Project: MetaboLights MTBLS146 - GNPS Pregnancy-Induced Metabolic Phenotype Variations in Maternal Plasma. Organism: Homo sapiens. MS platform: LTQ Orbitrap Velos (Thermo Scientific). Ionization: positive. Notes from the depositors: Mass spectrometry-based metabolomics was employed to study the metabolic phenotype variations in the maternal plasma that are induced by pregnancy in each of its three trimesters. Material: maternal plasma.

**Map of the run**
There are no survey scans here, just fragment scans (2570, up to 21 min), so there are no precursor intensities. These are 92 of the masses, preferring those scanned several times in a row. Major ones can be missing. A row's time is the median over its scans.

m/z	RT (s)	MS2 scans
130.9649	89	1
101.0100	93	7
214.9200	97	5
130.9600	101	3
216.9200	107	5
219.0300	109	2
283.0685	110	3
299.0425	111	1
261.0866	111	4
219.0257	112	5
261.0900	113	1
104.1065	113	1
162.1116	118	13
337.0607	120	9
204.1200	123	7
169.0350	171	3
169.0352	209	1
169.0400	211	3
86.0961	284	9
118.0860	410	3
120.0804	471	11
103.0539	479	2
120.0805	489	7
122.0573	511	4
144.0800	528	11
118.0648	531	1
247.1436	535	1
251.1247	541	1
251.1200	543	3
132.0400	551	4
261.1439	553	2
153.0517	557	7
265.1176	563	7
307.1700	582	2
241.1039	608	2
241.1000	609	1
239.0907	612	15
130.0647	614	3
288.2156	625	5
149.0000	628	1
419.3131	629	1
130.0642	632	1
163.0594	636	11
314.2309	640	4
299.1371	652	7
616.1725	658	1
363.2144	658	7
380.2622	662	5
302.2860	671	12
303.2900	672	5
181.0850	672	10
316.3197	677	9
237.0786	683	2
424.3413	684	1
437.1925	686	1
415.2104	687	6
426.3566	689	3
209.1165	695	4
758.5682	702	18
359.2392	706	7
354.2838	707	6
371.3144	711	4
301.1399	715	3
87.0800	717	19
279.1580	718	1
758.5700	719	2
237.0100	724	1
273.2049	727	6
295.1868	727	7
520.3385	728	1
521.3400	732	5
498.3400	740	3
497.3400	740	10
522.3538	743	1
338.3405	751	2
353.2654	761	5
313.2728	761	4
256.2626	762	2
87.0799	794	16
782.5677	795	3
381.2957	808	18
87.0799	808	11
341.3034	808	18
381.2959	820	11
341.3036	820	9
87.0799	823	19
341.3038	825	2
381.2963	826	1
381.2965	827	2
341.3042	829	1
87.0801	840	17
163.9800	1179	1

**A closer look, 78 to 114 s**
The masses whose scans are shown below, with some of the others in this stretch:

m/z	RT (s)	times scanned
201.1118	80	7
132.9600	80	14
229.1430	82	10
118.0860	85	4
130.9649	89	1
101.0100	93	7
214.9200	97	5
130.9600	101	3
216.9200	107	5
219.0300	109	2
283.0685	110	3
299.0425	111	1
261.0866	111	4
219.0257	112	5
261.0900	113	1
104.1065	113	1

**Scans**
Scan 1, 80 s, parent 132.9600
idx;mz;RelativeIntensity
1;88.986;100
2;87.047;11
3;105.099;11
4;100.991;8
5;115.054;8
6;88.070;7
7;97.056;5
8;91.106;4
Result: Reads as inorganic or metal-containing ion. A better scan would help confirm this.

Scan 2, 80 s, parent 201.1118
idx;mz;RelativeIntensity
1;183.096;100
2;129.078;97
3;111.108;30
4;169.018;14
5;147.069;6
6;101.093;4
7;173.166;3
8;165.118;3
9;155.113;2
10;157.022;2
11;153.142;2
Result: Best ion formula, uncertain: C10H17O4+. A better scan would help confirm this. Some main peaks are unassigned, so the spectrum may be mixed.

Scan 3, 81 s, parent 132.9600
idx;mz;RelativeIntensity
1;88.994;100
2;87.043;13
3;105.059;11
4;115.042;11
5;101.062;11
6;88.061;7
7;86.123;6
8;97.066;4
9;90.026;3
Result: Reads as inorganic or metal-containing ion. A better scan would help confirm this.

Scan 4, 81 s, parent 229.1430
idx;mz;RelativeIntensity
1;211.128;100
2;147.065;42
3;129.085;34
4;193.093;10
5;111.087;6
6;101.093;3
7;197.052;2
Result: Best ion formula, uncertain: C12H21O4+. A better scan would help confirm this. Some main peaks are unassigned, so the spectrum may be mixed.

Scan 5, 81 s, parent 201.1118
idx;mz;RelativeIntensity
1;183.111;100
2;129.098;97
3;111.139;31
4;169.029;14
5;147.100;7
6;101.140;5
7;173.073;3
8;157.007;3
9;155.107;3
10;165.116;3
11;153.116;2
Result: Best ion formula, uncertain: C10H17O4+. A better scan would help confirm this. Some main peaks are unassigned, so the spectrum may be mixed.

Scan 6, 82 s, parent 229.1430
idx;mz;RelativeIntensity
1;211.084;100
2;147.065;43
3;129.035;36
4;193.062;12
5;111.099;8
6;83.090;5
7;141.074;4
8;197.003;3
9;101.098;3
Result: The ion is C12H21O4+. A better scan would help confirm this. Some main peaks are unassigned, so the spectrum may be mixed.

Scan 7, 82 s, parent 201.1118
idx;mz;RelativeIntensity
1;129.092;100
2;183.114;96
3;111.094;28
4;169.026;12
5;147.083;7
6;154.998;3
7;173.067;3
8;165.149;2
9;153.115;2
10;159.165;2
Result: Best ion formula, uncertain: C10H17O4+. A better scan would help confirm this. Some main peaks are unassigned, so the spectrum may be mixed.

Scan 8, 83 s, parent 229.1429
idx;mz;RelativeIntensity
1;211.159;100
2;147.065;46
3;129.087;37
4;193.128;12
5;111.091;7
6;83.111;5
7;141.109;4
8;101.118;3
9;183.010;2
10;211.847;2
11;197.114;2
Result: Best ion formula, uncertain: C12H21O4+. A better scan would help confirm this. Some main peaks are unassigned, so the spectrum may be mixed.

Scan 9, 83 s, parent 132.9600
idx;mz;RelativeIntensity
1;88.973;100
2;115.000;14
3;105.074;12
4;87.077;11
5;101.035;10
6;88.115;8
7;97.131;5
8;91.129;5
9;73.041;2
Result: Reads as inorganic or metal-containing ion. A better scan would help confirm this.

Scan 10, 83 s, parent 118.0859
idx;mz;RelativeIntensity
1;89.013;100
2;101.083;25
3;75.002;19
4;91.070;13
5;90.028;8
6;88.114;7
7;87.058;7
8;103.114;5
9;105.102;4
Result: Best ion formula, uncertain: C5H12NO2+. Some main peaks are unassigned, so the spectrum may be mixed.

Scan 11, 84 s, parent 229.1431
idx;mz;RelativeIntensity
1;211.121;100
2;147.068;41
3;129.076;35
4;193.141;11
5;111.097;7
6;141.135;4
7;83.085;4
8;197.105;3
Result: The ion is C12H21O4+. A better scan would help confirm this. Some main peaks are unassigned, so the spectrum may be mixed.

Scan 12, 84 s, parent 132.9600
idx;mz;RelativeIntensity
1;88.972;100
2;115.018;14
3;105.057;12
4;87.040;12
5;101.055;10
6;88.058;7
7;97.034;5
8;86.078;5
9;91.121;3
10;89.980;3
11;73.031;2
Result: Reads as inorganic or metal-containing ion. A better scan would help confirm this.

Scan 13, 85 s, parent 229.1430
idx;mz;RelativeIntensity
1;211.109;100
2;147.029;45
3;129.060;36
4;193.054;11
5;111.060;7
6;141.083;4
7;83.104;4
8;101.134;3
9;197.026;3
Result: Best ion formula, uncertain: C12H21O4+. A better scan would help confirm this. Some main peaks are unassigned, so the spectrum may be mixed.

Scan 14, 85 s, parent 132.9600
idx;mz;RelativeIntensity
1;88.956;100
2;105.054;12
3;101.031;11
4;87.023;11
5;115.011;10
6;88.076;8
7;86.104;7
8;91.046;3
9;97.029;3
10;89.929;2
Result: Reads as inorganic or metal-containing ion. A better scan would help confirm this.

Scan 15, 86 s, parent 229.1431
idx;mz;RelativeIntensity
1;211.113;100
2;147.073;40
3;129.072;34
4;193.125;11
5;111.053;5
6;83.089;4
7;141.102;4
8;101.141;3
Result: The ion is C12H21O4+. A better scan would help confirm this. Some main peaks are unassigned, so the spectrum may be mixed.

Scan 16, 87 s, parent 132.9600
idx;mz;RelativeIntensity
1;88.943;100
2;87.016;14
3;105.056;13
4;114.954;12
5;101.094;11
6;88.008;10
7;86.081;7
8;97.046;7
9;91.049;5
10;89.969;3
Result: Reads as inorganic or metal-containing ion. A better scan would help confirm this.

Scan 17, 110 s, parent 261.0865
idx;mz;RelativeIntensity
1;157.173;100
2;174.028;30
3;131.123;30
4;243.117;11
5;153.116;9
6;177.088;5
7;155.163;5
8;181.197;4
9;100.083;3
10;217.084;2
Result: The ion is C8H18N2NaO4S+. A better scan would help confirm this. Some main peaks are unassigned, so the spectrum may be mixed.

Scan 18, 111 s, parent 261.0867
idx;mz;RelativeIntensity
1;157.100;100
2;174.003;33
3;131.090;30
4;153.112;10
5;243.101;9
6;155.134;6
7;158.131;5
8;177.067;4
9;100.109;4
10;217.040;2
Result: The ion is C8H18N2NaO4S+. A better scan would help confirm this.

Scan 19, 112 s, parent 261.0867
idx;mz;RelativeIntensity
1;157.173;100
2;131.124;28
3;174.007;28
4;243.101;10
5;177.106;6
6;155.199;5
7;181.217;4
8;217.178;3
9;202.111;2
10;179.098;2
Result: The ion is C8H18N2NaO4S+. A better scan would help confirm this. Some main peaks are unassigned, so the spectrum may be mixed.

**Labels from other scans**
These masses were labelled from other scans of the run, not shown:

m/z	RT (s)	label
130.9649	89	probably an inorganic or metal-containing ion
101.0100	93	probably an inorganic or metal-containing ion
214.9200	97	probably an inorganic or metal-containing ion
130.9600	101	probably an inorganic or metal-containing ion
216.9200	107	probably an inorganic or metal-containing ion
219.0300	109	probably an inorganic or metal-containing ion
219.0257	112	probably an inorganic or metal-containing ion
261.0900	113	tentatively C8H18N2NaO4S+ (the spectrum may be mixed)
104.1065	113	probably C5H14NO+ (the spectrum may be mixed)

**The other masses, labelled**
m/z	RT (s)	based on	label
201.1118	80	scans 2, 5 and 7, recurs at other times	tentatively C10H17O4+ (the spectrum may be mixed) (perhaps background, or a peak's tail)
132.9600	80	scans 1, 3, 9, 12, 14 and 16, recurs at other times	probably an inorganic or metal-containing ion (perhaps background, or a peak's tail)
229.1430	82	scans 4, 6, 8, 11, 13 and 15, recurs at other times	tentatively C12H21O4+ (the spectrum may be mixed) (perhaps background, or a peak's tail)
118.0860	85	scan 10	tentatively C5H12NO2+ (the spectrum may be mixed)
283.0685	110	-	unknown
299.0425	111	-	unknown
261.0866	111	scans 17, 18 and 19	probably C8H18N2NaO4S+ (the spectrum may be mixed)